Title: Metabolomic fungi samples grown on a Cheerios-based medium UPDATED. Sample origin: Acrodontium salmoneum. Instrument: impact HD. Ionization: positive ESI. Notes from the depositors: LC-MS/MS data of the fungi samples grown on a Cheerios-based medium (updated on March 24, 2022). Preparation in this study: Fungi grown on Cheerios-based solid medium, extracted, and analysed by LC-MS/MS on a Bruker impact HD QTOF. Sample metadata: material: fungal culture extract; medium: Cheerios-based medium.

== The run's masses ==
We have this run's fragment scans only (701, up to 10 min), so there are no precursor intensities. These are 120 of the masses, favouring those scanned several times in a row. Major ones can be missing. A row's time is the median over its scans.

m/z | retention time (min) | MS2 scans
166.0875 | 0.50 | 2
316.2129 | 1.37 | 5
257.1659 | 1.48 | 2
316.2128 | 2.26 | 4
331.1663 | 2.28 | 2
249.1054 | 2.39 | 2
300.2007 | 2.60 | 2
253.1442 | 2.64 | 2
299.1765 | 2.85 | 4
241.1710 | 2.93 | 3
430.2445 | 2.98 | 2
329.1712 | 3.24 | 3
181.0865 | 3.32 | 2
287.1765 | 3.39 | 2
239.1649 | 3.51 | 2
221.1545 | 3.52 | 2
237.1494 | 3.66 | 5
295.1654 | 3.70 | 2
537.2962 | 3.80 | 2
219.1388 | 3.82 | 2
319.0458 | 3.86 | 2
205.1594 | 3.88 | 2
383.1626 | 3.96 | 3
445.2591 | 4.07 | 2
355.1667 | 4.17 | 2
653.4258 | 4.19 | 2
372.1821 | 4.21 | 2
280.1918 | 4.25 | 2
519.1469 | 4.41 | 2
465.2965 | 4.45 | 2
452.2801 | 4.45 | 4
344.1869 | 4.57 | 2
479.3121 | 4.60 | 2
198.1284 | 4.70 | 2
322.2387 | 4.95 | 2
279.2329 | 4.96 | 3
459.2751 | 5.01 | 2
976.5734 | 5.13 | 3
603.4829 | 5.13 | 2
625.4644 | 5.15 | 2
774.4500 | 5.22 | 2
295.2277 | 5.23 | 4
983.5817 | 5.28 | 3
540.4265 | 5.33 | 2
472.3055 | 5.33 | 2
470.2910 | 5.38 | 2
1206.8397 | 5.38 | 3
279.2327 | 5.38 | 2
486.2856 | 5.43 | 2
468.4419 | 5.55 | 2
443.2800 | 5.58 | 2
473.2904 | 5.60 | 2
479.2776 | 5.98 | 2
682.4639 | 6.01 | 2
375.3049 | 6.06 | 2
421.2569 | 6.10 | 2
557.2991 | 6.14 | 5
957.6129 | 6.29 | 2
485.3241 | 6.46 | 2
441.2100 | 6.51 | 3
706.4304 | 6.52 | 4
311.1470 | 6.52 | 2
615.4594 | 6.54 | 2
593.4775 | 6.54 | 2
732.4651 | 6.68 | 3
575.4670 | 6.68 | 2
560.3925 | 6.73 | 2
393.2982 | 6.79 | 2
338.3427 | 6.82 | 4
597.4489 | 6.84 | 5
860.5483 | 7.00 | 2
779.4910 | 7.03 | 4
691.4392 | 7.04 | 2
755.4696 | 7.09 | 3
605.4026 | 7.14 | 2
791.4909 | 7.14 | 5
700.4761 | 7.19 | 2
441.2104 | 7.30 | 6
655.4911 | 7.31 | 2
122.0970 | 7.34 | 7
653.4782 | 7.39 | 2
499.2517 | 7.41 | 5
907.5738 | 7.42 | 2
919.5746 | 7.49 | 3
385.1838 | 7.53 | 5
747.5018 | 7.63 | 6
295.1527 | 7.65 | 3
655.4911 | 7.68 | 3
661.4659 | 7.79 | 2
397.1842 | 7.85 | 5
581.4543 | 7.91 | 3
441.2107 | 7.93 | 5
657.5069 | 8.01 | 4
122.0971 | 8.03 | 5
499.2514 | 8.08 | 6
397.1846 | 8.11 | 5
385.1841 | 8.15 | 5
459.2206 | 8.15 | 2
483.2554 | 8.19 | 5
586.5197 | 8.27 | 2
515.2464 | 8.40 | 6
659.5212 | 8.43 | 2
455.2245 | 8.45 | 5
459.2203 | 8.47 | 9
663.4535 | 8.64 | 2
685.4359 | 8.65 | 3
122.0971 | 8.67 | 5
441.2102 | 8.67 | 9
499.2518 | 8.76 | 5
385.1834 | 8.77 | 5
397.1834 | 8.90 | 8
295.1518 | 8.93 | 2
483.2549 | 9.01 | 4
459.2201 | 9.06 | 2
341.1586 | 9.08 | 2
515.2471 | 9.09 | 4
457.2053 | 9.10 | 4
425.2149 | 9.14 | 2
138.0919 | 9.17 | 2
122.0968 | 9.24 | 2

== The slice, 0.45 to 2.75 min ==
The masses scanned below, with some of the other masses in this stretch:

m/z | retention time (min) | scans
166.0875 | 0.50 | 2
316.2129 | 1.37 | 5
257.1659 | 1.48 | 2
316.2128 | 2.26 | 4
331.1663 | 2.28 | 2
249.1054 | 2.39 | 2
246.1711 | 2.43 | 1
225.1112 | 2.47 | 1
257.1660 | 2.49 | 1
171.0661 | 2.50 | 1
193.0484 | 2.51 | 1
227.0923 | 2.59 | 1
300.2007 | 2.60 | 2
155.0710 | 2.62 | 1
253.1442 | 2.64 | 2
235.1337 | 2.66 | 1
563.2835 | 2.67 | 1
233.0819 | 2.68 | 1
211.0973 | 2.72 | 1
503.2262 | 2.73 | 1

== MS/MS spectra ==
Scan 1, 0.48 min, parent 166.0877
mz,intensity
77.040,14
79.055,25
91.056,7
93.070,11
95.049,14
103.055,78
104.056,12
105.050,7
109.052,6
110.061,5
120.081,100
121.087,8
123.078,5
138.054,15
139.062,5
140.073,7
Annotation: Level 3: C9H11NO2 | [M+H]+ | Phenylalanine or isomer | NC(Cc1ccccc1)C(=O)O. Compound class: Organic acids and derivatives > Carboxylic acids and derivatives.
Peak assignments: 79.055 C6H7+ (C3H5NO2 lost) | 93.070 C7H9+ (C2H3NO2 lost) | 95.049 C6H7O+ (C3H5NO lost) | 103.055 C8H7+ (CH5NO2 lost) | 120.081 C8H10N+ (CH2O2 lost)

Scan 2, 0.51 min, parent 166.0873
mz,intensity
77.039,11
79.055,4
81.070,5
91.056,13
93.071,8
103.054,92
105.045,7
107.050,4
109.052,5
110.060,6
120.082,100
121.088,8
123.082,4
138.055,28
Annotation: C9H11NO2, seen as [M+H]+. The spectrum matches Phenylalanine, NC(Cc1ccccc1)C(=O)O (MSI level 2). Compound class: Organic acids and derivatives > Carboxylic acids and derivatives.
Peak assignments: 79.055 C6H7+ (C3H5NO2 lost) | 93.071 C7H9+ (C2H3NO2 lost) | 103.054 C8H7+ (CH5NO2 lost) | 120.082 C8H10N+ phenylalanine immonium

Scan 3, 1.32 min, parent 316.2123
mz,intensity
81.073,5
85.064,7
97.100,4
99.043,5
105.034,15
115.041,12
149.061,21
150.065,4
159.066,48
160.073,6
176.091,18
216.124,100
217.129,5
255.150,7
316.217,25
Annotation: Tentatively COC(=O)CCC(=O)OCCN1C(C)(C)CC(O)CC1(C)C or a related isomer (C16H29NO5, [M+H]+). Confidence 0.52.
Peak assignments: 105.034 C7H5O+ | 149.061 C9H9O2+ | 159.066 C7H11O4+ | 216.124 C10H18NO4+ | 316.217 C16H30NO5+ (precursor)
Structure candidates for C16H29NO5 [M+H]+, most likely first: COC(=O)CCC(=O)OCCN1C(C)(C)CC(O)CC1(C)C, p=0.41 | C=C(CC(=O)OC)OOCCN1C(C)(C)CC(O)CC1(C)C, p=0.07 | COC(=O)CCC(=O)OCCN1C(C)(C)CCC(O)C1(C)C, p=0.05 | other, p=0.47

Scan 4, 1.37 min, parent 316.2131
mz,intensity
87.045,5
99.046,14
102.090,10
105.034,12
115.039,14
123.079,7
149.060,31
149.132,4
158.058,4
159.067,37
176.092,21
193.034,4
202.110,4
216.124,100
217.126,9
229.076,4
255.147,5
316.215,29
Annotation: Tentatively COC(=O)CCC(=O)OCCN1C(C)(C)CC(O)CC1(C)C or a related isomer (C16H29NO5, [M+H]+). Confidence 0.52.
Peak assignments: 87.045 C4H7O2+ | 105.034 C7H5O+ | 115.039 C5H7O3+ | 149.060 C9H9O2+ | 159.067 C7H11O4+ | 176.092 C7H14NO4+ | 216.124 C10H18NO4+ | 316.215 C16H30NO5+ (precursor)
Structure candidates for C16H29NO5 [M+H]+, most likely first: COC(=O)CCC(=O)OCCN1C(C)(C)CC(O)CC1(C)C, p=0.41 | C=C(CC(=O)OC)OOCCN1C(C)(C)CC(O)CC1(C)C, p=0.07 | COC(=O)CCC(=O)OCCN1C(C)(C)CCC(O)C1(C)C, p=0.05 | other, p=0.47

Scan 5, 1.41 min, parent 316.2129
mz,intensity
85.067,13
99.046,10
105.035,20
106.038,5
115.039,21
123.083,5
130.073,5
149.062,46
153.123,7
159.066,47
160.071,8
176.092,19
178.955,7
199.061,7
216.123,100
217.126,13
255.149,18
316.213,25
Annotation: [M+H]+ of C16H29NO5; best candidate, uncertain: COC(=O)CCC(=O)OCCN1C(C)(C)CC(O)CC1(C)C. Confidence 0.67. Class: Fatty Acyls. This scan alone may not settle the call.
Peak assignments: 105.035 C7H5O+ | 115.039 C5H7O3+ | 159.066 C7H11O4+ | 176.092 C7H14NO4+ | 216.123 C10H18NO4+ | 255.149 C13H21NO4+• | 316.213 C16H30NO5+ (precursor)
Structure candidates for C16H29NO5 [M+H]+, most likely first: COC(=O)CCC(=O)OCCN1C(C)(C)CC(O)CC1(C)C, p=0.67 | C=C(CC(=O)OC)OOCCN1C(C)(C)CC(O)CC1(C)C, p=0.03 | other, p=0.30

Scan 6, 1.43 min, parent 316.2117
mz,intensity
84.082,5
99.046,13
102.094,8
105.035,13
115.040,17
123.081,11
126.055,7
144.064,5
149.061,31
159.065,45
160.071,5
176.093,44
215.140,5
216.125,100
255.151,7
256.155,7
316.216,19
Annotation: [M+H]+ of C16H29NO5; best candidate, uncertain: COC(=O)CCC(=O)OCCN1C(C)(C)CC(O)CC1(C)C. Confidence 0.65. Class: Fatty Acyls. This scan alone may not settle the call.
Peak assignments: 84.082 C5H10N+ | 115.040 C5H7O3+ | 126.055 C6H8NO2+ | 149.061 C9H9O2+ | 176.093 C7H14NO4+ | 216.125 C10H18NO4+ | 256.155 C13H22NO4+ (C3H8O lost) | 316.216 C16H30NO5+ (precursor)
Structure candidates for C16H29NO5 [M+H]+, most likely first: COC(=O)CCC(=O)OCCN1C(C)(C)CC(O)CC1(C)C, p=0.65 | C=C(CC(=O)OC)OOCCN1C(C)(C)CC(O)CC1(C)C, p=0.03 | other, p=0.32

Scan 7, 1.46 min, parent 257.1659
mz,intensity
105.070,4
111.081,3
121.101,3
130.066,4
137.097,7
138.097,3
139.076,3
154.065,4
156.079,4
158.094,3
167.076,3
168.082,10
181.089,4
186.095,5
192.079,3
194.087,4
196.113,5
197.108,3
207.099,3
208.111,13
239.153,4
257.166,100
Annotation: Ion C16H21N2O+, likely [M+H]+ of C16H20N2O; structure open.

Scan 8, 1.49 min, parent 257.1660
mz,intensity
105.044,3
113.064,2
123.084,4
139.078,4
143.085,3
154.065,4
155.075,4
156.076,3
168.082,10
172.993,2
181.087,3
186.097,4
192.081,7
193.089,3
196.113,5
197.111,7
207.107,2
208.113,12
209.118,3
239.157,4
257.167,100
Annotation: Ion C16H21N2O+, likely [M+H]+ of C16H20N2O; structure open.

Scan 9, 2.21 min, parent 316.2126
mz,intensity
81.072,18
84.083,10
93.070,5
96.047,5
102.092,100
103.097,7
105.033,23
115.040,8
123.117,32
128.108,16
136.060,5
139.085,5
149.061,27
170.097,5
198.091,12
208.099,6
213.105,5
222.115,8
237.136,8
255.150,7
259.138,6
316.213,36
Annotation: Ion C16H30NO5+, likely [M+H]+ of C16H29NO5; structure open. Confidence 0.85. Class: Fatty Acyls.
Peak assignments: 93.070 C7H9+ | 102.092 C5H12NO+ | 105.033 C7H5O+ | 115.040 C5H7O3+ | 123.117 C9H15+ | 128.108 C7H14NO+ | 149.061 C9H9O2+ | 170.097 C12H12N+ | 316.213 C16H30NO5+ (precursor)
Structure candidates for C16H29NO5 [M+H]+, most likely first: COC(=O)CCC(=O)OCCN1C(C)(C)CC(O)CC1(C)C, p=0.21 | COC(=O)CCC(=O)OC1CC(C)(C)N(CCO)C(C)(C)C1 (in silico), p=0.06 | other, p=0.73

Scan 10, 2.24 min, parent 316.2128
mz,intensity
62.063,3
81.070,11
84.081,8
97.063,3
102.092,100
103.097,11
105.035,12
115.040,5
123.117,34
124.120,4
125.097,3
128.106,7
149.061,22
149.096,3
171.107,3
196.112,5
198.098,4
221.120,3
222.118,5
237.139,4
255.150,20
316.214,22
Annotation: Ion C16H30NO5+, likely [M+H]+ of C16H29NO5; structure open. This scan alone may not settle the call. Confidence 0.83.
Peak assignments: 81.070 C6H9+ | 84.081 C5H10N+ | 102.092 C5H12NO+ | 115.040 C5H7O3+ | 123.117 C9H15+ | 149.061 C9H9O2+ | 316.214 C16H30NO5+ (precursor)
Structure candidates for C16H29NO5 [M+H]+, most likely first: COC(=O)CCC(=O)OCCN1C(C)(C)CC(O)CC1(C)C, p=0.17 | COC(=O)CCC(=O)OC1CC(C)(C)N(CCO)C(C)(C)C1 (in silico), p=0.04 | other, p=0.79

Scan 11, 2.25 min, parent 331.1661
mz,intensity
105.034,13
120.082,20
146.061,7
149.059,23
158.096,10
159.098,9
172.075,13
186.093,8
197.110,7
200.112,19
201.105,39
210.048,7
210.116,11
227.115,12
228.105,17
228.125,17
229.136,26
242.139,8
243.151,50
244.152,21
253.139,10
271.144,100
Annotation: Tentative composition C18H23N2O4+. Confidence 0.76.
Peak assignments: 105.034 C7H5O+ | 120.082 C8H10N+ | 146.061 C9H8NO+ | 210.116 C14H14N2+• | 242.139 C12H20NO4+ (C6H3N lost) | 243.151 C15H19N2O+ (C3H4O3 lost) | 271.144 C16H19N2O2+ (C2H4O2 lost)

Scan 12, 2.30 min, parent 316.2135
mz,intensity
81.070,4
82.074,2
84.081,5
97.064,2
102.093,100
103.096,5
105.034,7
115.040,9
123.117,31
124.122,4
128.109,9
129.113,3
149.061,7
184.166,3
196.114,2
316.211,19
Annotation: Ion C16H30NO5+, likely [M+H]+ of C16H29NO5; structure open. Confidence 0.90. Class: Fatty Acyls.
Peak assignments: 81.070 C6H9+ | 84.081 C5H10N+ | 102.093 C5H12NO+ | 105.034 C7H5O+ | 115.040 C5H7O3+ | 123.117 C9H15+ | 149.061 C9H9O2+ | 316.211 C16H30NO5+ (precursor)
Structure candidates for C16H29NO5 [M+H]+, most likely first: COC(=O)CCC(=O)OCCN1C(C)(C)CC(O)CC1(C)C, p=0.11 | CC1(C)CC(OC(=O)CCCC(=O)O)CC(C)(C)N1CCO (in silico), p=0.03 | COC(=O)CCC(=O)OC1CC(C)(C)N(CCO)C(C)(C)C1 (in silico), p=0.03 | other, p=0.83

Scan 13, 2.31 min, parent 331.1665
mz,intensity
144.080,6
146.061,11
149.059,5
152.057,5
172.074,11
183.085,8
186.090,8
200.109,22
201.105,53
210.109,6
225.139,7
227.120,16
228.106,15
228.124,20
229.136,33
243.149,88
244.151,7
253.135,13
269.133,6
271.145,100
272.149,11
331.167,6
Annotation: Tentative composition C18H23N2O4+. Confidence 0.76.
Peak assignments: 146.061 C9H8NO+ | 225.139 C15H17N2+ | 228.124 C11H18NO4+ | 243.149 C15H19N2O+ (C3H4O3 lost) | 253.135 C16H17N2O+ (C2H6O3 lost) | 271.145 C16H19N2O2+ (C2H4O2 lost) | 331.167 C18H23N2O4+ (precursor)

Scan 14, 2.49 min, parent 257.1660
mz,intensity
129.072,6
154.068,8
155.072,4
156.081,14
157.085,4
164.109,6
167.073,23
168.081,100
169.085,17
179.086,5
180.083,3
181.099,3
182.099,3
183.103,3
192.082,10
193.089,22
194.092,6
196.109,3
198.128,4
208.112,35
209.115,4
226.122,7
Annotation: Ion C16H21N2O+, likely [M+H]+ of C16H20N2O; structure open. Confidence 0.98.
Peak assignments: 156.081 C11H10N+ | 167.073 C12H9N+• | 168.081 C12H10N+ (C4H11NO lost) | 179.086 C14H11+ | 193.089 C14H11N+• | 208.112 C15H14N+
Structure candidates for C16H20N2O [M+H]+, most likely first: Chanoclavine-I, CNC1Cc2c[nH]c3cccc(c23)C1C=C(C)CO, p=0.22 | other, p=0.78

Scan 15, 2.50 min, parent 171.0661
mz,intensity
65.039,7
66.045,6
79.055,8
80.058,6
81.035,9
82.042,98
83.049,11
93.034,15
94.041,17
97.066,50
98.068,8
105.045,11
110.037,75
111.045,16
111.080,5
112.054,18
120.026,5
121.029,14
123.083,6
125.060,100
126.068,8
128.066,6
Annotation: Ion C8H11O4+, likely [M+H]+ of C8H10O4; structure open. Confidence 0.99.
Peak assignments: 65.039 C5H5+ | 79.055 C6H7+ (C2H4O4 lost) | 83.049 C5H7O+ (C3H4O3 lost) | 93.034 C6H5O+ (C2H6O3 lost) | 94.041 C6H6O+• | 110.037 C6H6O2+• | 111.045 C6H7O2+ (C2H4O2 lost) | 121.029 C7H5O2+ | 125.060 C7H9O2+ (CH2O2 lost)
Structure candidates for C8H10O4 [M+H]+, most likely first: Penicillic acid, C=C(C)C(=O)C(=CC(=O)O)OC, p=0.47 | 5-hydroxy-4-methoxy-5-prop-1-en-2-ylfuran-2-one, C=C(C)C1(O)OC(=O)C=C1OC, p=0.08 | Aspersclerotiorone G, C=C(OC)C1(O)OC(=O)C=C1C, p=0.06 | 3-methoxy-6,6-dimethylpyran-2,5-dione, COC1=CC(=O)C(C)(C)OC1=O, p=0.05 | other, p=0.34

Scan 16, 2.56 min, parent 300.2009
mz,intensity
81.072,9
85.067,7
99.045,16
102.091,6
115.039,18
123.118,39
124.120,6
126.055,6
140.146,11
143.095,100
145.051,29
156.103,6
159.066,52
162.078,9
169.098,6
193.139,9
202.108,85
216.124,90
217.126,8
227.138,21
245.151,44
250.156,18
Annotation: Low-mass fragments fit 123.118 C9H15+, 99.045 C5H7O2+.

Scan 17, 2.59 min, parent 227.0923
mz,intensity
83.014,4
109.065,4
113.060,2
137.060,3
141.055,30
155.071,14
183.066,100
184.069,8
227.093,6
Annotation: Ion C11H15O5+, likely [M+H]+ of C11H14O5; structure open. Confidence 1.00. Class: Pyrans.
Peak assignments: 141.055 C7H9O3+ (C4H6O2 lost) | 155.071 C8H11O3+ (C3H4O2 lost) | 183.066 C9H11O4+ (C2H4O lost) | 227.093 C11H15O5+ (precursor)
Structure candidates for C11H14O5 [M+H]+, most likely first: Cc1c(O)c2c(oc1=O)C(C)(O)C(C)OC2, p=0.35 | pyrenocine S, COc1cc(=O)oc2c1COC(C)C2(C)O, p=0.12 | other, p=0.53

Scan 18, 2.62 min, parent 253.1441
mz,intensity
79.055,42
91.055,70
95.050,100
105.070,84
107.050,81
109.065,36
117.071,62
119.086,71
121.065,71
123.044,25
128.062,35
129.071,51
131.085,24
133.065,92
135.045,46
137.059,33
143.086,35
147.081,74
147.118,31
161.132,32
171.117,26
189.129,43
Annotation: The ion is C14H21O4+. Confidence 1.00.
Peak assignments: 79.055 C6H7+ | 91.055 C7H7+ | 95.050 C6H7O+ | 105.070 C8H9+ | 107.050 C7H7O+ | 109.065 C7H9O+ | 117.071 C9H9+ | 119.086 C9H11+ | 121.065 C8H9O+ | 128.062 C10H8+• | 129.071 C10H9+ | 131.085 C10H11+ | 133.065 C9H9O+ | 135.045 C8H7O2+ | 143.086 C11H11+ | 147.081 C10H11O+ | 147.118 C11H15+ | 161.132 C12H17+ (C2H4O4 lost) | 171.117 C13H15+ | 189.129 C13H17O+ (CH2O2 + H2O lost)

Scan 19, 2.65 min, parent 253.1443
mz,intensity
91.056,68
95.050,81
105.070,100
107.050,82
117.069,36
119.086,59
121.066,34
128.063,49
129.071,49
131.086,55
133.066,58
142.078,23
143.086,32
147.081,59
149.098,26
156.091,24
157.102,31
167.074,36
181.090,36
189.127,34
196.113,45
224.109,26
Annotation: Ion C14H21O4+, likely [M+H]+ of C14H20O4; structure open. Confidence 0.92.
Peak assignments: 95.050 C6H7O+ | 105.070 C8H9+ | 107.050 C7H7O+ | 117.069 C9H9+ | 119.086 C9H11+ | 121.066 C8H9O+ | 128.063 C10H8+• | 129.071 C10H9+ | 131.086 C10H11+ | 133.066 C9H9O+ | 142.078 C11H10+• | 143.086 C11H11+ | 147.081 C10H11O+ | 157.102 C12H13+
Structure candidates for C14H20O4 [M+H]+, most likely first: Frequentin, CCCC=CC=CC1CC(O)C(O)C(=O)C1C=O, p=0.08 | Colletotricone A, CCCC=CC1C=CC(=O)C(O)C1C(=O)C(C)O, p=0.05 | other, p=0.87

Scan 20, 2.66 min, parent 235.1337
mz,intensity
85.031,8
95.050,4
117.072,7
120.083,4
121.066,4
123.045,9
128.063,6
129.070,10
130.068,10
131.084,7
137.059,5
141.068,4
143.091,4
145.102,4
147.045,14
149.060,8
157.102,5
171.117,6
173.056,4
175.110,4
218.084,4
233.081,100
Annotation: Tentative composition C14H19O3+. Much of the strong signal is not assigned to this ion.

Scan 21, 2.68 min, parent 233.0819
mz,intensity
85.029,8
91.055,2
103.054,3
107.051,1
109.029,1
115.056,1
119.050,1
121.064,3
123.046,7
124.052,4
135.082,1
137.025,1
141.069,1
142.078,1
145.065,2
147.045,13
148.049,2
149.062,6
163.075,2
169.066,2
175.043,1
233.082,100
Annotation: Ion C13H13O4+, likely [M+H]+ of C13H12O4; structure open. Confidence 0.90.
Peak assignments: 85.029 C4H5O2+ | 91.055 C7H7+ | 103.054 C8H7+ | 109.029 C6H5O2+ | 115.056 C9H7+ | 119.050 C8H7O+ | 124.052 C7H8O2+• | 135.082 C9H11O+ (C4H2O3 lost) | 145.065 C10H9O+ (C3H4O3 lost) | 147.045 C9H7O2+ (C4H6O2 lost) | 163.075 C10H11O2+ (C3H2O2 lost) | 169.066 C12H9O+ (CH2O2 + H2O lost) | 233.082 C13H13O4+ (precursor)
Structure candidates for C13H12O4 [M+H]+, most likely first: 2-[(3,5-dihydroxyphenyl)methyl]-6-methylpyran-4-one, Cc1cc(=O)cc(Cc2cc(O)cc(O)c2)o1, p=0.17 | other, p=0.83

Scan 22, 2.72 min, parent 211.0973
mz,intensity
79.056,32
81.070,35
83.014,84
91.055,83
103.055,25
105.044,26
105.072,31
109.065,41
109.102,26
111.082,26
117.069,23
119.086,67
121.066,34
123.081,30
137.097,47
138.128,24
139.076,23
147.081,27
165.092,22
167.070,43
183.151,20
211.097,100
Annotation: The ion is C11H15O4+. Confidence 0.99.
Peak assignments: 81.070 C6H9+ | 83.014 C4H3O2+ | 91.055 C7H7+ | 103.055 C8H7+ | 109.065 C7H9O+ | 109.102 C8H13+ | 111.082 C7H11O+ | 119.086 C9H11+ (C2H4O4 lost) | 121.066 C8H9O+ (C3H6O3 lost) | 137.097 C9H13O+ (C2H2O3 lost) | 139.076 C8H11O2+ (C3H4O2 lost) | 147.081 C10H11O+ (CH2O2 + H2O lost) | 165.092 C10H13O2+ (CH2O2 lost) | 167.070 C9H11O3+ (C2H4O lost) | 211.097 C11H15O4+ (precursor)

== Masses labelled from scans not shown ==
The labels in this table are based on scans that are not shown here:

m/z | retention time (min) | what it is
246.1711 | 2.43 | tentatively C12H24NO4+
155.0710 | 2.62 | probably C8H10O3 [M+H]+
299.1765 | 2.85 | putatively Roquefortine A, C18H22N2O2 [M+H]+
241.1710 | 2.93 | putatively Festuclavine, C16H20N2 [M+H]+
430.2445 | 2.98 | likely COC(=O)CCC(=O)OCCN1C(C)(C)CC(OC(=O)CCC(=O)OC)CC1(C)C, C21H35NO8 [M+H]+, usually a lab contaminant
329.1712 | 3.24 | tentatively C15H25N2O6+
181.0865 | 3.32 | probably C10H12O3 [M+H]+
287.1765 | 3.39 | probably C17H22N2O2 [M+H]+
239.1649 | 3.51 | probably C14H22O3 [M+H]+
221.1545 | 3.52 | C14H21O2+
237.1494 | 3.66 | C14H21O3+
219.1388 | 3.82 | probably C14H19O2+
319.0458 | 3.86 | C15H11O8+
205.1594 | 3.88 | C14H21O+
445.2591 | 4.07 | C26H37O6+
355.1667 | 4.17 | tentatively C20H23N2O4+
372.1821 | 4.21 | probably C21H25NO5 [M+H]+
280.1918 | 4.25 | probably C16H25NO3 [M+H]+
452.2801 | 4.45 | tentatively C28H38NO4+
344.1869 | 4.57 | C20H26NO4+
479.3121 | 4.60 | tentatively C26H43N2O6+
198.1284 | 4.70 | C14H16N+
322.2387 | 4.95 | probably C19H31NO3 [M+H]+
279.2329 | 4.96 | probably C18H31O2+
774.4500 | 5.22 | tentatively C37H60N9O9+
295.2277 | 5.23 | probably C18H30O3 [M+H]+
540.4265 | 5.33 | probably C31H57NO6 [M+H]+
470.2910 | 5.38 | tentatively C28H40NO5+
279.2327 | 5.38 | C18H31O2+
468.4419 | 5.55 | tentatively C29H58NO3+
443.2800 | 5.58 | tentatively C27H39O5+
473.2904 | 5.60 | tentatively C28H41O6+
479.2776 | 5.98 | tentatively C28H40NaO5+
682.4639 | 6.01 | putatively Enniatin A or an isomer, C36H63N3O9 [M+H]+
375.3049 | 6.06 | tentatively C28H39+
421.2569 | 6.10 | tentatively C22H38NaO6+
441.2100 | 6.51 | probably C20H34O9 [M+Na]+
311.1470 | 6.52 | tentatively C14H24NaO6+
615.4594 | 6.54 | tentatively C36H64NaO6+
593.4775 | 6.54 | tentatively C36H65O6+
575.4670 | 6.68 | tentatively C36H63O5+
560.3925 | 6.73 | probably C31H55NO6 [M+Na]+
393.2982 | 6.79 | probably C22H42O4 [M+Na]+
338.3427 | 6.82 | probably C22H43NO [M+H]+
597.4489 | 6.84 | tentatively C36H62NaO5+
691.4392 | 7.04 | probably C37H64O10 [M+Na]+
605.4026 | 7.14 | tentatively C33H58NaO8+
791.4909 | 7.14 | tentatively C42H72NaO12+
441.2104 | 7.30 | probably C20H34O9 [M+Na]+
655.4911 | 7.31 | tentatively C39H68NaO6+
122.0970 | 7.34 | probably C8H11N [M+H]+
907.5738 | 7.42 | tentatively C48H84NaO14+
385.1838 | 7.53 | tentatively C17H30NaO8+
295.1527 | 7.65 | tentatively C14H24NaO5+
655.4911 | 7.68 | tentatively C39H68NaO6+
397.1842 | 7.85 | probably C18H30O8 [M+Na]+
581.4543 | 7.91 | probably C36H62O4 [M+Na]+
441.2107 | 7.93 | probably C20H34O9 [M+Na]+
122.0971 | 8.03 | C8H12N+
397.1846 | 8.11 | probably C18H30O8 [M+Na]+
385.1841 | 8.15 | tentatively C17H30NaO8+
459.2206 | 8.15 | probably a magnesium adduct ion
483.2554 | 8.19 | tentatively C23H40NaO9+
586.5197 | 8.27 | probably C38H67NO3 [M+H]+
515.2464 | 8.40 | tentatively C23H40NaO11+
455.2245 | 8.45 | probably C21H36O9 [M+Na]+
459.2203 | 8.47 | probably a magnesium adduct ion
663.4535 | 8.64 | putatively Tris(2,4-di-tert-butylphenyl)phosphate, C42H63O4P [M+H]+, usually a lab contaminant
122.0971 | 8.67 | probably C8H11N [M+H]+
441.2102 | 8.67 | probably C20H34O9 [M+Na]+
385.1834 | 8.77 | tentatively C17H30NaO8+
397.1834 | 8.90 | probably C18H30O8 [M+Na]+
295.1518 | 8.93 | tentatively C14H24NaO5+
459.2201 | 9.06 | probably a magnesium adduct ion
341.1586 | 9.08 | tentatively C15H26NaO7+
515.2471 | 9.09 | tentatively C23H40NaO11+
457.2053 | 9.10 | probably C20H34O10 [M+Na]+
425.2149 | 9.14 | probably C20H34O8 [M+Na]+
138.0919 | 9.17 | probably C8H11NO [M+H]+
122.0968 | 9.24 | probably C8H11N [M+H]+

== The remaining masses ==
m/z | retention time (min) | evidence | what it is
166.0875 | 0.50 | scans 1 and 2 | putatively Phenylalanine, C9H11NO2 [M+H]+
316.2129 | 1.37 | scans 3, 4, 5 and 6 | tentatively COC(=O)CCC(=O)OCCN1C(C)(C)CC(O)CC1(C)C or an isomer, C16H29NO5 [M+H]+, usually a lab contaminant
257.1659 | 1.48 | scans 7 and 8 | probably C16H20N2O [M+H]+
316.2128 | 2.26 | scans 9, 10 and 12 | probably C16H29NO5 [M+H]+
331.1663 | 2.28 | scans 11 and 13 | tentatively C18H23N2O4+
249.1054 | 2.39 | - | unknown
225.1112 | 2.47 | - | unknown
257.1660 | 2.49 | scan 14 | probably C16H20N2O [M+H]+
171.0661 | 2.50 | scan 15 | probably C8H10O4 [M+H]+
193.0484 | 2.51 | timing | probably [M+Na]+ of the molecule that gives 171.0661 (C8H10O4)
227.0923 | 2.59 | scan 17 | probably C11H14O5 [M+H]+
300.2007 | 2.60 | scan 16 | unknown
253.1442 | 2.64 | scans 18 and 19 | probably C14H20O4 [M+H]+
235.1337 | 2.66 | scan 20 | tentatively C14H19O3+ (the spectrum may be mixed)
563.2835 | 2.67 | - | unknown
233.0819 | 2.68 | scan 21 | probably C13H12O4 [M+H]+
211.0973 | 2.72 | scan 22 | C11H15O4+
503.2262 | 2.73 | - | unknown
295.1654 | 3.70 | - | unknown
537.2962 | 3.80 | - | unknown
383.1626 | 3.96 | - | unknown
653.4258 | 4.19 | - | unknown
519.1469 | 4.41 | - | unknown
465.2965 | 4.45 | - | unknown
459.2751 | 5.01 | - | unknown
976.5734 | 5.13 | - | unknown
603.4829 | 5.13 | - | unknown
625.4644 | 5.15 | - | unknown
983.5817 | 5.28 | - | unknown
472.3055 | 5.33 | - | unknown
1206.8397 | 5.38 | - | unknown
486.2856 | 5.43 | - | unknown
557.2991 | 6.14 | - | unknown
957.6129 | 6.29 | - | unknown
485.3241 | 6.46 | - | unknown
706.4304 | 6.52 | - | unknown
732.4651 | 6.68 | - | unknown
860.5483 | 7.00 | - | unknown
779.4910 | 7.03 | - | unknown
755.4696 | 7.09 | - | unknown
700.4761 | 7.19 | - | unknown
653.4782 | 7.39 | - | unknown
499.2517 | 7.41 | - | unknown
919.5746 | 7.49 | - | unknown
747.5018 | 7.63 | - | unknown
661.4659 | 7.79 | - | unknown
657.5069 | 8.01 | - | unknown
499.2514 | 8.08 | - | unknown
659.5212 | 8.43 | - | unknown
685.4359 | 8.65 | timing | probably [M+Na]+ of the molecule that gives 663.4535 (putatively Tris(2,4-di-tert-butylphenyl)phosphate), usually a lab contaminant
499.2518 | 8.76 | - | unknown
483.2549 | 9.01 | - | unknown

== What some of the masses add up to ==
- At 2.50 min, 2 masses probably come from one molecule, C8H10O4: 171.0661 [M+H]+ and 193.0484 [M+Na]+.
- At 8.64 min, 2 masses probably come from one molecule, putatively Tris(2,4-di-tert-butylphenyl)phosphate (C42H63O4P), usually a lab contaminant: 663.4535 [M+H]+ and 685.4359 [M+Na]+.